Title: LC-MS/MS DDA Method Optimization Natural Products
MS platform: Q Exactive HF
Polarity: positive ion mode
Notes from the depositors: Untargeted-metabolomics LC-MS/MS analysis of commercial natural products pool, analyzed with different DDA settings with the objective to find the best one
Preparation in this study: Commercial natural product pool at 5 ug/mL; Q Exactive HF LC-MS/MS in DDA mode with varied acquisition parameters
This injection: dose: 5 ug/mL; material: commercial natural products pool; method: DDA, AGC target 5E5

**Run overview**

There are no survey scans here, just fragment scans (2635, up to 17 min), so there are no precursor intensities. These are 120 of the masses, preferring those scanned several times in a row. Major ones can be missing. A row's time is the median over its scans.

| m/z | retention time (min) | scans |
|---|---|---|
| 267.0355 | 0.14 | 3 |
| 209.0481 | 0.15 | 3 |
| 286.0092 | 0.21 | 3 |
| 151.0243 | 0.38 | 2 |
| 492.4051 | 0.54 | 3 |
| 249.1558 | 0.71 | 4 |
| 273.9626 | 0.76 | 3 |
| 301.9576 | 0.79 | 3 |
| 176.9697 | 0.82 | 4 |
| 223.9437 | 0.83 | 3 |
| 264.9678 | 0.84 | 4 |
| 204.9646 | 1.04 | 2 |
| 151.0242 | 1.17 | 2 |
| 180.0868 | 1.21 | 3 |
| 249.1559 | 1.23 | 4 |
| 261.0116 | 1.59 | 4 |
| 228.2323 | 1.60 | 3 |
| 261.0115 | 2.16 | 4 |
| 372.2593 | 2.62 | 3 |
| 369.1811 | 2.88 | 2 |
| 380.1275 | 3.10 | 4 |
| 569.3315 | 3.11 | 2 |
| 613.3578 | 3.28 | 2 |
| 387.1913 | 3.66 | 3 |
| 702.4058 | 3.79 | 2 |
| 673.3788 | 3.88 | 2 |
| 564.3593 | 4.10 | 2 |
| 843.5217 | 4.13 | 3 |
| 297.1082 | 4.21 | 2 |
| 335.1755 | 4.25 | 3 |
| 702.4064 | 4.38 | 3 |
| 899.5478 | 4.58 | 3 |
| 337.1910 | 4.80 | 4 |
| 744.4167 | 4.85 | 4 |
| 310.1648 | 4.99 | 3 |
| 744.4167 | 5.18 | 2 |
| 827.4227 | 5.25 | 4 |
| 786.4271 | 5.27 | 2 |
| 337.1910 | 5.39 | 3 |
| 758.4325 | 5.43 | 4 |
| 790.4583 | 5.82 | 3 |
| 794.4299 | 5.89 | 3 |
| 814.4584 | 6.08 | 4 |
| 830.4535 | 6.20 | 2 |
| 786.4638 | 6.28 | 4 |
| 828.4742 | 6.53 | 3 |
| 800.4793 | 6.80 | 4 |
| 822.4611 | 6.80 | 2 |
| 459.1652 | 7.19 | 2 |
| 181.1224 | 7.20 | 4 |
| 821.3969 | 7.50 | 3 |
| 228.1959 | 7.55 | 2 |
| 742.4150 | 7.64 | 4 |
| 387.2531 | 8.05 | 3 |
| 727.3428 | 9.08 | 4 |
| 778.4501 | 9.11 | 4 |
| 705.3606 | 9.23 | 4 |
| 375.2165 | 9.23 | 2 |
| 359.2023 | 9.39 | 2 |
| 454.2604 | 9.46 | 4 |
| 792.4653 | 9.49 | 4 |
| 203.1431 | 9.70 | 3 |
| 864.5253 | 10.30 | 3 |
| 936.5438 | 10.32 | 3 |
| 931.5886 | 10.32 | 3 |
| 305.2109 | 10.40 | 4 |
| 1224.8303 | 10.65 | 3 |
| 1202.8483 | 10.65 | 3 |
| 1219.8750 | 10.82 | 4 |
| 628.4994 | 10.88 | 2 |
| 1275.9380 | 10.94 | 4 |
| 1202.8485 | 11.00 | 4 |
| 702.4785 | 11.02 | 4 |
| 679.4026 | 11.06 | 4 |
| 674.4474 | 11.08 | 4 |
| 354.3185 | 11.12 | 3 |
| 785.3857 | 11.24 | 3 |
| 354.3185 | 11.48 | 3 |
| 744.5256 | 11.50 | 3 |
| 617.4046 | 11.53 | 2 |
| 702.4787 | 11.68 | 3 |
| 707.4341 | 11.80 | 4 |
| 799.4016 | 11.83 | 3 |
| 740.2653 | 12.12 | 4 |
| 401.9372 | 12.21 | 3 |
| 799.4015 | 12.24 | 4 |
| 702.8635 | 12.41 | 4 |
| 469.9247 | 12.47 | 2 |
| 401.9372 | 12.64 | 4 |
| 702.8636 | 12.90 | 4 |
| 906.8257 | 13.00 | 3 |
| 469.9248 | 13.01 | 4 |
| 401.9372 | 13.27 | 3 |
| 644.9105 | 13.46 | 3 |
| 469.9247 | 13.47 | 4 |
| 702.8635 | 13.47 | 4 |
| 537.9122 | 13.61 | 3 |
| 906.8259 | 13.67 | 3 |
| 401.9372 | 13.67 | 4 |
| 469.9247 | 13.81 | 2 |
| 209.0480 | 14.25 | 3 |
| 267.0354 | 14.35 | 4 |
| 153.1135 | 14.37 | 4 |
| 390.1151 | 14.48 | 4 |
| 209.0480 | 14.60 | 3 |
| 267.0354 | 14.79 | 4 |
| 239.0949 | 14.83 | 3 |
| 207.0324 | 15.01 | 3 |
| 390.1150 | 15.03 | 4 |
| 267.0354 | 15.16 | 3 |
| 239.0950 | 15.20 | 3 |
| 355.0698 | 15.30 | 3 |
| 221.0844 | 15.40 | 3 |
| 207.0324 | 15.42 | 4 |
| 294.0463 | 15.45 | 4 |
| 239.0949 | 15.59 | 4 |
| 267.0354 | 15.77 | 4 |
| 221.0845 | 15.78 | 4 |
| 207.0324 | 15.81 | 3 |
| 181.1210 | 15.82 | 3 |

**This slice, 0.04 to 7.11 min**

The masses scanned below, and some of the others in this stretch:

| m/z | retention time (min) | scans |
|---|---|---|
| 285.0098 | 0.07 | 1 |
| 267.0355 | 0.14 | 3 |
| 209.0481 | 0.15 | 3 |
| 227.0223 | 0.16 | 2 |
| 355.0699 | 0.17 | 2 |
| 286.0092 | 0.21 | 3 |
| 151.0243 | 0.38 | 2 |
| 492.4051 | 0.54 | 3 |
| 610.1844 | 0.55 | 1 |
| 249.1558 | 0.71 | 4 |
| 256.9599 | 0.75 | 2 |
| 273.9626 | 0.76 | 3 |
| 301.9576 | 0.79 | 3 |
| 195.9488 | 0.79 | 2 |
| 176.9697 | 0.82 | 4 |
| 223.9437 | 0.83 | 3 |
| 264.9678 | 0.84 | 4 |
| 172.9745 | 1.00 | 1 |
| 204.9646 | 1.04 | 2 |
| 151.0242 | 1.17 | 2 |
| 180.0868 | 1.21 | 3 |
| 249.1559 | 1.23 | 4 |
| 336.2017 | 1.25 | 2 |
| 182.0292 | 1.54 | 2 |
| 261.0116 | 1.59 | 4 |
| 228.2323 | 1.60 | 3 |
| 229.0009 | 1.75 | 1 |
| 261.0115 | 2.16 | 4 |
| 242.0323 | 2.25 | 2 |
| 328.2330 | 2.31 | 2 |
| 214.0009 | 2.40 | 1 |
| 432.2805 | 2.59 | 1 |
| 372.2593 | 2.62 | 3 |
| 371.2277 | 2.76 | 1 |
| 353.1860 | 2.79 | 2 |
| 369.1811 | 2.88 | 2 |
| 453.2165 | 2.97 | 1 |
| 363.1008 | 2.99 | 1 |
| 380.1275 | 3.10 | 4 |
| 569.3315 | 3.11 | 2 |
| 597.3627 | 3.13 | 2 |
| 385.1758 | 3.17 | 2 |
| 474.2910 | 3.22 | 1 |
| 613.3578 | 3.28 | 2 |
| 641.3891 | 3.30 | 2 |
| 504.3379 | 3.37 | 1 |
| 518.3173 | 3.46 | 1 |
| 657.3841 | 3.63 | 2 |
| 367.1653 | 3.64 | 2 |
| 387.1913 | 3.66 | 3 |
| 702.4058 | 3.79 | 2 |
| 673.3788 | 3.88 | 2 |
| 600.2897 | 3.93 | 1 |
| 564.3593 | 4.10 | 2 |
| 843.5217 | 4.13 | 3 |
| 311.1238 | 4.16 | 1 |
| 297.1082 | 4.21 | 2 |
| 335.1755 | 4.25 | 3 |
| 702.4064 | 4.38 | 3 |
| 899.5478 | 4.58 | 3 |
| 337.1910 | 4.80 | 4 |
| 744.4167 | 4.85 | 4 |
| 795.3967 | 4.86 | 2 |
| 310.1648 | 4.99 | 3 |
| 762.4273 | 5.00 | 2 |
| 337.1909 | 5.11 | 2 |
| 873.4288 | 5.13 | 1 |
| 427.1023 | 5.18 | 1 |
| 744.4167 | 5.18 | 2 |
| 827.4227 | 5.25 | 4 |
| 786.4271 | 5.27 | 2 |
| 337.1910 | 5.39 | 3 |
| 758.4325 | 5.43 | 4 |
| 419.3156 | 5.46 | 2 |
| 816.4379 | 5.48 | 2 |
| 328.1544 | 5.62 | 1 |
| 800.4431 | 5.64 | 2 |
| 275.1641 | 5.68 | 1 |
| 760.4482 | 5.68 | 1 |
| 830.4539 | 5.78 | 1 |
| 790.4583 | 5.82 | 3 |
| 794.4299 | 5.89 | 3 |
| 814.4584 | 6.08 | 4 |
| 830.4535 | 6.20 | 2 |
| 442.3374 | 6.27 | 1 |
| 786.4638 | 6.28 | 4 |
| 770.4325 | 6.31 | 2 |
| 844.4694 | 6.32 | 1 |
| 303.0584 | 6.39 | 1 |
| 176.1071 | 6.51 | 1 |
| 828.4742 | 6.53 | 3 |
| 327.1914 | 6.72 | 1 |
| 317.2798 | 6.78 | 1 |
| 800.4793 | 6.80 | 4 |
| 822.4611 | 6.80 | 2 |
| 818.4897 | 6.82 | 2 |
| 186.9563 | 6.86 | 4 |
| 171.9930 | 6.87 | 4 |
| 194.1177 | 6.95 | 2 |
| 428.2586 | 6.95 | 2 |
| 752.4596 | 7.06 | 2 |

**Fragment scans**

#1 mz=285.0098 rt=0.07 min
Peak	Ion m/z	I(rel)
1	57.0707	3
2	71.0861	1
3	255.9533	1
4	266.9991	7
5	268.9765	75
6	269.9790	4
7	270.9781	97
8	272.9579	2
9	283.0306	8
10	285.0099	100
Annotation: Likely inorganic or metal-containing ion.

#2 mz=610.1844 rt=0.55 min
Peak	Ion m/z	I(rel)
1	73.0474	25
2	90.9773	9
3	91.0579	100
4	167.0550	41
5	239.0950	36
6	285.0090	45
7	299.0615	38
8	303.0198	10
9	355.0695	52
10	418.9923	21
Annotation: Likely siloxane background ion.

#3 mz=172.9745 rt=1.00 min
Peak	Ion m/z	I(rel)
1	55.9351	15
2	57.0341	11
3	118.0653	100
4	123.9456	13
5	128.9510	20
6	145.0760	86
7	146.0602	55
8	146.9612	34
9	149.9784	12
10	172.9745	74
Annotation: Unknown.

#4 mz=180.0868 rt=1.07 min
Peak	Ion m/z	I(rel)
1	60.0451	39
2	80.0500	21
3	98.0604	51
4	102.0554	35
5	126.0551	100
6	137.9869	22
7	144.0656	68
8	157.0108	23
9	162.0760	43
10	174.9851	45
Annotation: Ion C6H14NO5+, likely [M+H]+ of C6H13NO5; structure open.
Possible structures for C6H13NO5 [M+H]+ (probability):
azepane-2,3,4,5,6-pentol, OC1CNC(O)C(O)C(O)C1O 0.06
Nojirimycin, OCC1NC(O)C(O)C(O)C1O 0.04
5-[(1S)-1,2-dihydroxyethyl]pyrrolidine-2,3,4-triol, OCC(O)C1NC(O)C(O)C1O 0.04
not listed 0.86

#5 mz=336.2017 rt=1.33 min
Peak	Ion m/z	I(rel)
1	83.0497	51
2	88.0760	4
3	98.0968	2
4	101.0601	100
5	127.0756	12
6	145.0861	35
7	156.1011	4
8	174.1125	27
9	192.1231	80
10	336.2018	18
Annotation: Best ion formula, uncertain: C15H30NO7+.

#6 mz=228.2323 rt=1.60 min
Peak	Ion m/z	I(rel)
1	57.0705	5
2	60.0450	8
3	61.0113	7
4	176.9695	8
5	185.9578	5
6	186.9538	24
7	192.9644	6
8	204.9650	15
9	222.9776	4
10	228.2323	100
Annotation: Ion C14H30NO+, likely [M+H]+ of C14H29NO; structure open.

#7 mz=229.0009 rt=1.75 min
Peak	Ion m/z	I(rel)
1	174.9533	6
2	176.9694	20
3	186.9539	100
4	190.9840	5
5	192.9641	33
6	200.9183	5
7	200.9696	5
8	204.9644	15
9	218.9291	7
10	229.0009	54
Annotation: Likely inorganic or metal-containing ion.

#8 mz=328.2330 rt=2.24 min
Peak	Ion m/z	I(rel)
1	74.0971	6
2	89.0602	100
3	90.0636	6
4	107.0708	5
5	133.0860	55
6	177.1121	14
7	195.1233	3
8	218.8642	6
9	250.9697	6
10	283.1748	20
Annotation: Ion C14H34NO7+, likely [M+NH4]+ of C14H30O7; structure open.
Possible structures for C14H30O7 [M+NH4]+ (probability):
CCOCCOCCOCCOCCOCCOCCO 0.48
CCC(O)COCCOCCOCCOCCOCCO 0.03
not listed 0.49

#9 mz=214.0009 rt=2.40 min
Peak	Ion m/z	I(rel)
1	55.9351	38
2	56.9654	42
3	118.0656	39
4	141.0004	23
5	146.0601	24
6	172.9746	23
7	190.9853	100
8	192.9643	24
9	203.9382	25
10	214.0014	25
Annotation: No confident match or formula.

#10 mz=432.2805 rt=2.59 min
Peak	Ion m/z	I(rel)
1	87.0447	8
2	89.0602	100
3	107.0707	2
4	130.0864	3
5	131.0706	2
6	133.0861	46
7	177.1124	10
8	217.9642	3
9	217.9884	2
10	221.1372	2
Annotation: Likely Nonaethylene glycol, OCCOCCOCCOCCOCCOCCOCCOCCOCCO (C18H38O10, [M+NH4]+).
Possible structures for C18H38O10 [M+NH4]+ (probability):
Nonaethylene glycol, OCCOCCOCCOCCOCCOCCOCCOCCOCCO 0.86
not listed 0.14

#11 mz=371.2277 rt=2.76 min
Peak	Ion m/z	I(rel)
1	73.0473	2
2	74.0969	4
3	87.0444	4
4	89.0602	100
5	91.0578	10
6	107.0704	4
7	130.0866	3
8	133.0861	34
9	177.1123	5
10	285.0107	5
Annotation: Best structure, with high confidence: Octaethylene glycol, OCCOCCOCCOCCOCCOCCOCCOCCO (C16H34O9, [M+H]+).
Possible structures for C16H34O9 [M+H]+ (probability):
Octaethylene glycol, OCCOCCOCCOCCOCCOCCOCCOCCO 0.90
not listed 0.10

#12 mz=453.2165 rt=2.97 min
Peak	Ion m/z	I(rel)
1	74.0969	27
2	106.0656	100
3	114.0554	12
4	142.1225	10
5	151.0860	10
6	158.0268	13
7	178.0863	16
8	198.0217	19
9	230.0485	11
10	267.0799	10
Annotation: Tentative formulas, best first: C21H33N4O5S+ 0.13. Low-mass fragments fit 142.1225 C8H16NO+, 114.0554 C5H8NO2+, 106.0656 C7H8N+, 74.0969 C4H12N+.

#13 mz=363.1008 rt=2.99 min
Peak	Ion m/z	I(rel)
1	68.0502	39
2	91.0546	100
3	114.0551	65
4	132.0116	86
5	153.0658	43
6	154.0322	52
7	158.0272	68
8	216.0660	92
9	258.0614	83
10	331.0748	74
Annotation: Ion C17H19N2O5S+, likely [M+H]+ of C17H18N2O5S; structure open.
Possible structures for C17H18N2O5S [M+H]+ (probability):
COC1(NC(=O)Cc2ccccc2)C(=O)N2C(C(=O)O)=C(C)CSC21 0.31
COC1(NC(=O)Cc2ccccc2)C(=O)N2C1SC1(C)CC21C(=O)O 0.03
not listed 0.66

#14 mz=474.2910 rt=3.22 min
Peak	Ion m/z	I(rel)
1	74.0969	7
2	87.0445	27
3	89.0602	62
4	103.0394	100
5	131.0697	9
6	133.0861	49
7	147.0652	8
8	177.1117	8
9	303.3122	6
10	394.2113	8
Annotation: Ion C20H44NO11+, likely [M+NH4]+ of C20H40O11; structure open.
Possible structures for C20H40O11 [M+NH4]+ (probability):
CCOC(=O)COCCOCCOCCOCCOCCOCCOCCOCCO (in silico) 0.19
not listed 0.81

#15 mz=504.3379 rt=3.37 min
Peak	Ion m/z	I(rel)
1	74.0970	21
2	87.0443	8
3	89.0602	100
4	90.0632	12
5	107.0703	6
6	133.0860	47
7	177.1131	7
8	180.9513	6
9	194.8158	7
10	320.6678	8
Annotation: Composition C22H50NO11+; not identified further.

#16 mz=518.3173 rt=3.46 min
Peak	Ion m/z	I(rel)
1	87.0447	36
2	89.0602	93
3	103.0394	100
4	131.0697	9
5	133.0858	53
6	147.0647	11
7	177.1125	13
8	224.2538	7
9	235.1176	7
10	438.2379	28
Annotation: Ion C22H48NO12+, likely [M+NH4]+ of C22H44O12; structure open.
Possible structures for C22H44O12 [M+NH4]+ (probability):
CCOC(=O)COCCOCCOCCOCCOCCOCCOCCOCCOCCO (in silico) 0.20
COC(=O)CCOCCOCCOCCOCCOCCOCCOCCOCCOCCO 0.03
not listed 0.77

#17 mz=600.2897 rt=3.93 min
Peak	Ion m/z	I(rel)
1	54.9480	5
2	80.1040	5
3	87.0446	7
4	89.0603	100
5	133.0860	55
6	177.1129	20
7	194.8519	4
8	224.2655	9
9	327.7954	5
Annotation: Low-mass fragments fit 133.0860 C6H13O3+, 89.0603 C4H9O2+, 87.0446 C4H7O2+.

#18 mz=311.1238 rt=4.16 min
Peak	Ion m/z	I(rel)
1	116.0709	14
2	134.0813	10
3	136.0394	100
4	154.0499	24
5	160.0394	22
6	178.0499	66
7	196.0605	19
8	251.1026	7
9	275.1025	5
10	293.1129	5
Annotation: Ion C14H19N2O6+, likely [M+H]+ of C14H18N2O6; structure open.
Possible structures for C14H18N2O6 [M+H]+ (probability):
COC(=O)C(NC(=O)c1cccc(NC(C)=O)c1O)C(C)O (in silico) 0.14
not listed 0.86

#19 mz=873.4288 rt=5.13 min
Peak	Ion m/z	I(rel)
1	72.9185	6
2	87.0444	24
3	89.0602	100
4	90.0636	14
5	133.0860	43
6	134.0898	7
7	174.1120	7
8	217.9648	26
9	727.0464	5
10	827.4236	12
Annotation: Mass differences fit CH2O2 to 827.4236. Low-mass fragments fit 133.0860 C6H13O3+, 89.0602 C4H9O2+, 87.0444 C4H7O2+.

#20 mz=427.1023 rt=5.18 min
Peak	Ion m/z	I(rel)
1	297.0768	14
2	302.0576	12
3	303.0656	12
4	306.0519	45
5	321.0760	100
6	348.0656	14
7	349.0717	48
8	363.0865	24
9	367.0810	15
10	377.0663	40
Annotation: Ion C22H19O9+, likely [M+H]+ of C22H18O9; structure open.

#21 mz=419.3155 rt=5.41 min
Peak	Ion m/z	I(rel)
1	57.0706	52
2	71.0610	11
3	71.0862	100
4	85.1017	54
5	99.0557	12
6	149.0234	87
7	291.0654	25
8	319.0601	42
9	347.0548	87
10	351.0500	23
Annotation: Ion C26H43O4+, likely [M+H]+ of C26H42O4; structure open.

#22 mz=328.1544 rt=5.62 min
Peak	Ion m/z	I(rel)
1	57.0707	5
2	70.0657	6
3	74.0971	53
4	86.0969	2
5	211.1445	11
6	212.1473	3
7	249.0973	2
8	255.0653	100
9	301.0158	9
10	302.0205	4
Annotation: Composition C19H22NO4+; not identified further.

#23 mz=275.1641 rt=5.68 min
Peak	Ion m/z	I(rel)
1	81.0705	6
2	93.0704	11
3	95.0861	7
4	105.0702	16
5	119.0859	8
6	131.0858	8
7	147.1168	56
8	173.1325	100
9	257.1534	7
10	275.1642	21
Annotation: Composition C17H23O3+; not identified further.

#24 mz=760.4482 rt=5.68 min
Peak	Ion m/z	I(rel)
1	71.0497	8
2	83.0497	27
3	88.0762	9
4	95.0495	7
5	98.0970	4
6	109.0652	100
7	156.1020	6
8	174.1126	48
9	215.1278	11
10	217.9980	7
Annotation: [M+H]+ of C38H65NO14; a weak lead is COC1C(O)CC(=O)OC(C)CC=CC(O)C(C)CC(CC=O)C1OC1OC(C)C(OC2CC(C)(O)C(OC(=O)CC(C)C)C(C)O2)C(N(C)C)C1O or something close to it. Class: Organooxygen compounds.

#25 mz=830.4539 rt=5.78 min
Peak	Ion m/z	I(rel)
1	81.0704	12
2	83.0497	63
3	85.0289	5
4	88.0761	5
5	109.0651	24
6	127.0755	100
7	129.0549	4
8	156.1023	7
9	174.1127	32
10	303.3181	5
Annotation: [M+H]+ of C41H67NO16; a weak lead is Maridomycin III, CCC(=O)OC1CC(=O)OC(C)CC2OC2C=CC(O)C(C)CC(CC=O)C(OC2OC(C)C(OC3CC(C)(O)C(OC(=O)CC)C(C)O3)C(N(C)C)C2O)C1OC or something close to it.
Possible structures for C41H67NO16 [M+H]+ (probability):
Maridomycin III, CCC(=O)OC1CC(=O)OC(C)CC2OC2C=CC(O)C(C)CC(CC=O)C(OC2OC(C)C(OC3CC(C)(O)C(OC(=O)CC)C(C)O3)C(N(C)C)C2O)C1OC 0.14
not listed 0.86

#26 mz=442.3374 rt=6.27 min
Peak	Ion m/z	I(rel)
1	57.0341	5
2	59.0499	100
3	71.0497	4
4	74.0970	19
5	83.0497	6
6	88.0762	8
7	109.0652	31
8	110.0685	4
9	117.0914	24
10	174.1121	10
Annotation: Tentatively PPG (7), CC(O)COC(C)COC(C)COC(C)COC(C)COC(C)COC(C)CO (C21H44O8, [M+NH4]+).
Possible structures for C21H44O8 [M+NH4]+ (probability):
PPG (7), CC(O)COC(C)COC(C)COC(C)COC(C)COC(C)COC(C)CO 0.57
CC(O)COCC(C)OCC(C)OCC(C)OCC(C)OCC(C)OCC(C)O 0.07
not listed 0.36

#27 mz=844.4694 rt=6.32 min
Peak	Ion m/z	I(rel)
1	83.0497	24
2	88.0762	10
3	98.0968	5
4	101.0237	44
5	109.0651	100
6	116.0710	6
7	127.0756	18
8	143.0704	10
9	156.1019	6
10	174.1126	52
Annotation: Level 3: related to the [M+H]+ ion of midecamycin, CCC(=O)OC1CC(=O)OC(C)CC=CC=CC(O)C(C)CC(CC=O)C(OC2OC(C)C(OC3CC(C)(O)C(OC(=O)CC)C(C)O3)C(N(C)C)C2O)C1OC, with +CH2O (+30.0106 Da). Ion C42H70NO16+, neutral C42H69NO16. The link is tentative.

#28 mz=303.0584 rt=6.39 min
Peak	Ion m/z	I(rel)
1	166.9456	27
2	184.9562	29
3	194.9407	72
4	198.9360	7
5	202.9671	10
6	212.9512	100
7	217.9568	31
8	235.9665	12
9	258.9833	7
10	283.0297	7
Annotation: Likely inorganic or metal-containing ion.

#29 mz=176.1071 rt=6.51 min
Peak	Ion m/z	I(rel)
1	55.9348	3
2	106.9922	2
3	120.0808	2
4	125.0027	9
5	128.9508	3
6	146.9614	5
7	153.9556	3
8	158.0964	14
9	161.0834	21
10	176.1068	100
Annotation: Ion C11H14NO+, likely [M+H]+ of C11H13NO; structure open.

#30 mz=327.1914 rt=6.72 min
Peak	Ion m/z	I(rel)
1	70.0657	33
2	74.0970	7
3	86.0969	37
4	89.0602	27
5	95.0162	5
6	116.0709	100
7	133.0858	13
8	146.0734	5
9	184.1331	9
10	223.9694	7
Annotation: Ion C16H27N2O5+, likely [M+H]+ of C16H26N2O5; structure open.

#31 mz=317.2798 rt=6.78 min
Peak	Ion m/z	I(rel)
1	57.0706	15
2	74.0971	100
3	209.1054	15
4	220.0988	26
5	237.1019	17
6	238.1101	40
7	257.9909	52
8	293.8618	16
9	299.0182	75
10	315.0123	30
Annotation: No annotation.

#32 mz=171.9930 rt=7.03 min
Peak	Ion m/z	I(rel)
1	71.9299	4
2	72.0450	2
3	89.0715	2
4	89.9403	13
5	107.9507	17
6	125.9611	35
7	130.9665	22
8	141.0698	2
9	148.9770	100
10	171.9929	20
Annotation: Likely inorganic or metal-containing ion.

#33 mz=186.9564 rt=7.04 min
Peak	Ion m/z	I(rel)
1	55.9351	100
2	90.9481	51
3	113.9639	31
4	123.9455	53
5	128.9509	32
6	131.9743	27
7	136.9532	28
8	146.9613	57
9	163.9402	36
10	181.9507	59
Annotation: Likely inorganic or metal-containing ion.

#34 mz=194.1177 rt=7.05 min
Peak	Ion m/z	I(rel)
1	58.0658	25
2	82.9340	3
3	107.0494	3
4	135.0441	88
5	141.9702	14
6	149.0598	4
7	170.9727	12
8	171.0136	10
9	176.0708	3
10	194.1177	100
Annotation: Ion C11H16NO2+, likely [M+H]+ of C11H15NO2; structure open. A better scan would help confirm this.

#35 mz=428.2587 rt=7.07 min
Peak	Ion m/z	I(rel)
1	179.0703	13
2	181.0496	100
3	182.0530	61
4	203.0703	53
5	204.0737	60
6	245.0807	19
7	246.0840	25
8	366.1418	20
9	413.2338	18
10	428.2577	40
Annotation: No annotation.

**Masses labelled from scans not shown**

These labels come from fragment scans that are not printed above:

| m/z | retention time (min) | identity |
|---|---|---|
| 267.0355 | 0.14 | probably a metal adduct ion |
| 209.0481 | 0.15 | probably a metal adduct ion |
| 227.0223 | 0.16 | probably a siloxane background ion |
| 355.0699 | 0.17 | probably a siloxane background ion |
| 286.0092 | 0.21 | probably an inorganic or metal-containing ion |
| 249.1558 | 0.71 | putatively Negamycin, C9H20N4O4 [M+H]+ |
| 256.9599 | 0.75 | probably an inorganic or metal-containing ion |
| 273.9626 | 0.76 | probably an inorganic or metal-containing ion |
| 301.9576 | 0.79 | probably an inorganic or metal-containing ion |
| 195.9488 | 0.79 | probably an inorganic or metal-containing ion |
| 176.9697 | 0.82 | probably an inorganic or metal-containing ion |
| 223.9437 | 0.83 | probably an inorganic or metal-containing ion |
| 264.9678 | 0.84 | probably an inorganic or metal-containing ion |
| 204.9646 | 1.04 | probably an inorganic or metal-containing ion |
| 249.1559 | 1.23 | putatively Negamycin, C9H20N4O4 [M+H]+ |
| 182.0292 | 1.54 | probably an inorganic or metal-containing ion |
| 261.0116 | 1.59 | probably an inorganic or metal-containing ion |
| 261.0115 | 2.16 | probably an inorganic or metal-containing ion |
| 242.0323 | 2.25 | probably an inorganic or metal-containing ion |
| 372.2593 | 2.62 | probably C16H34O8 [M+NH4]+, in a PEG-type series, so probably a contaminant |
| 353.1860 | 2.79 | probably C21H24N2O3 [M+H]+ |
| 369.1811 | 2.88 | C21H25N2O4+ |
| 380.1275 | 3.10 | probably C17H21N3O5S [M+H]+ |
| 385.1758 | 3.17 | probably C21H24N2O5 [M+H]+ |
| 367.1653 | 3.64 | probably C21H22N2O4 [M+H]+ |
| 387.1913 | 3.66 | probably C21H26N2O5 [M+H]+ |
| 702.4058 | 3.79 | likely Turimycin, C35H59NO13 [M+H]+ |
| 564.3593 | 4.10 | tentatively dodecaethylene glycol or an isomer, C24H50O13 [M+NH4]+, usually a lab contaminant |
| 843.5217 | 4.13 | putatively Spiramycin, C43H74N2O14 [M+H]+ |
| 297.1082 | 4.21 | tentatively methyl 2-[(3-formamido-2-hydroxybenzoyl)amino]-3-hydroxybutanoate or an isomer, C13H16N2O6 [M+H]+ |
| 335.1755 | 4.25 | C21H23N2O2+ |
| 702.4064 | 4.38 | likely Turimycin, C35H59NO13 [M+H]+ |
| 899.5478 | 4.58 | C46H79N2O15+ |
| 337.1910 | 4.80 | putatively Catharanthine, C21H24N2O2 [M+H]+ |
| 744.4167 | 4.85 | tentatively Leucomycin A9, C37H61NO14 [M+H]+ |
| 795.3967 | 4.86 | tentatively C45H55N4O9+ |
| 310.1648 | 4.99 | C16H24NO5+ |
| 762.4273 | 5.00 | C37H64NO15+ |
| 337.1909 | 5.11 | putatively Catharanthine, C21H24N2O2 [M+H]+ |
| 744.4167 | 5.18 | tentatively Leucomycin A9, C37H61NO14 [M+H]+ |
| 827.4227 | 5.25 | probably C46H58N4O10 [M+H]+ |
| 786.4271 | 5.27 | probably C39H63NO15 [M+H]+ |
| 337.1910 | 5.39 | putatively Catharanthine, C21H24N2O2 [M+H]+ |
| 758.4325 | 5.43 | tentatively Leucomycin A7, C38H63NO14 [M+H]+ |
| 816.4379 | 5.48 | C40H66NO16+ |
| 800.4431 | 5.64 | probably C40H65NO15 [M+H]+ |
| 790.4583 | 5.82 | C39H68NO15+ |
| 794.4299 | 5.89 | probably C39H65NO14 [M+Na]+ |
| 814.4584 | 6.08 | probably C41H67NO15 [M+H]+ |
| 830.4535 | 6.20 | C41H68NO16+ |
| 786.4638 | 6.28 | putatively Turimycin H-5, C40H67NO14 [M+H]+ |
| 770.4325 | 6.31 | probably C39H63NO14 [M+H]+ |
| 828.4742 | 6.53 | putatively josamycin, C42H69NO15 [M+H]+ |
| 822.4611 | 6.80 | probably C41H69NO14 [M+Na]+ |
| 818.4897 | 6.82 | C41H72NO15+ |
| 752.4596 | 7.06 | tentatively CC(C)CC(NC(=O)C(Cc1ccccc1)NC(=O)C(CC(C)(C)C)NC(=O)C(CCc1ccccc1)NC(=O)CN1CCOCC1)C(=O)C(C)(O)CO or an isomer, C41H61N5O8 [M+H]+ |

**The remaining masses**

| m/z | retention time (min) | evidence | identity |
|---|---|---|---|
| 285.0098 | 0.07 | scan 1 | probably an inorganic or metal-containing ion |
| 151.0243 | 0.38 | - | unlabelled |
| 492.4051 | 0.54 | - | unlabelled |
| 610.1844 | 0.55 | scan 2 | probably a siloxane background ion |
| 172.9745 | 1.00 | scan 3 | unlabelled |
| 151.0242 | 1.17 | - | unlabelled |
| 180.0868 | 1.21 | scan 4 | probably C6H13NO5 [M+H]+ |
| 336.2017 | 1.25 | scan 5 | tentatively C15H30NO7+ |
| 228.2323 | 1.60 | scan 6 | probably C14H29NO [M+H]+ |
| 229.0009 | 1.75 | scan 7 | probably an inorganic or metal-containing ion |
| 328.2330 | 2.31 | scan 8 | probably C14H30O7 [M+NH4]+, in a PEG-type series, so probably a contaminant |
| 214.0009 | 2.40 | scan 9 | unlabelled |
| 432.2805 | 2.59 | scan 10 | likely Nonaethylene glycol, C18H38O10 [M+NH4]+, usually a lab contaminant |
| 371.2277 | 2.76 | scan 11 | Octaethylene glycol, C16H34O9 [M+H]+, usually a lab contaminant |
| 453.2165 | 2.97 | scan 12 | unlabelled |
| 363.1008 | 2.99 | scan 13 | probably C17H18N2O5S [M+H]+ |
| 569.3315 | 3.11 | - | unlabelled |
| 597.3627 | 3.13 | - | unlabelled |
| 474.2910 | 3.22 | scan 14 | probably C20H40O11 [M+NH4]+ |
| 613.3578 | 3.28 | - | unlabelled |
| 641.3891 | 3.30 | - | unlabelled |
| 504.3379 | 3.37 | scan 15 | C22H50NO11+, in a PEG-type series, so probably a contaminant |
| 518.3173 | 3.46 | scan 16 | probably C22H44O12 [M+NH4]+ |
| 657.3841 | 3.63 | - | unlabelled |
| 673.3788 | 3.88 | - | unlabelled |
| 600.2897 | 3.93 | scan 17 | unlabelled |
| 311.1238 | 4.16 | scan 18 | probably C14H18N2O6 [M+H]+ |
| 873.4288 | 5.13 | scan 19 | unlabelled |
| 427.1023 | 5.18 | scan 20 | probably C22H18O9 [M+H]+ |
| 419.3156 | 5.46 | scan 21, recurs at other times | probably C26H42O4 [M+H]+ (perhaps background, or a peak's tail) |
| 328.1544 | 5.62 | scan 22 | C19H22NO4+ |
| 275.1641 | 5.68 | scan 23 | C17H23O3+ |
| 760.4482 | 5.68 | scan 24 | tentatively COC1C(O)CC(=O)OC(C)CC=CC(O)C(C)CC(CC=O)C1OC1OC(C)C(OC2CC(C)(O)C(OC(=O)CC(C)C)C(C)O2)C(N(C)C)C1O or an isomer, C38H65NO14 [M+H]+ |
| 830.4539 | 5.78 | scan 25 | tentatively Maridomycin III or an isomer, C41H67NO16 [M+H]+ |
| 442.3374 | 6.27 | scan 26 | tentatively PPG (7), C21H44O8 [M+NH4]+, usually a lab contaminant |
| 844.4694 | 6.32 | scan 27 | probably C42H69NO16 [M+H]+ |
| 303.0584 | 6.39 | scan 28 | probably an inorganic or metal-containing ion |
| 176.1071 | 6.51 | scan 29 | probably C11H13NO [M+H]+ |
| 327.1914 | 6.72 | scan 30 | probably C16H26N2O5 [M+H]+ |
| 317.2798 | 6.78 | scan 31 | unlabelled |
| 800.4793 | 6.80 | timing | probably [M+H]+ of the molecule that gives 822.4611 (C41H69NO14) |
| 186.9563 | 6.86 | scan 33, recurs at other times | probably an inorganic or metal-containing ion (perhaps background, or a peak's tail) |
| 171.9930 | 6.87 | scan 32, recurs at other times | probably an inorganic or metal-containing ion (perhaps background, or a peak's tail) |
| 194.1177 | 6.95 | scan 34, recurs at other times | probably C11H15NO2 [M+H]+ (perhaps background, or a peak's tail) |
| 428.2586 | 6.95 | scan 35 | unlabelled |

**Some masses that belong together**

- At 6.80 min, 2 masses probably come from one molecule, C41H69NO14: 822.4611 [M+Na]+ and 800.4793 [M+H]+.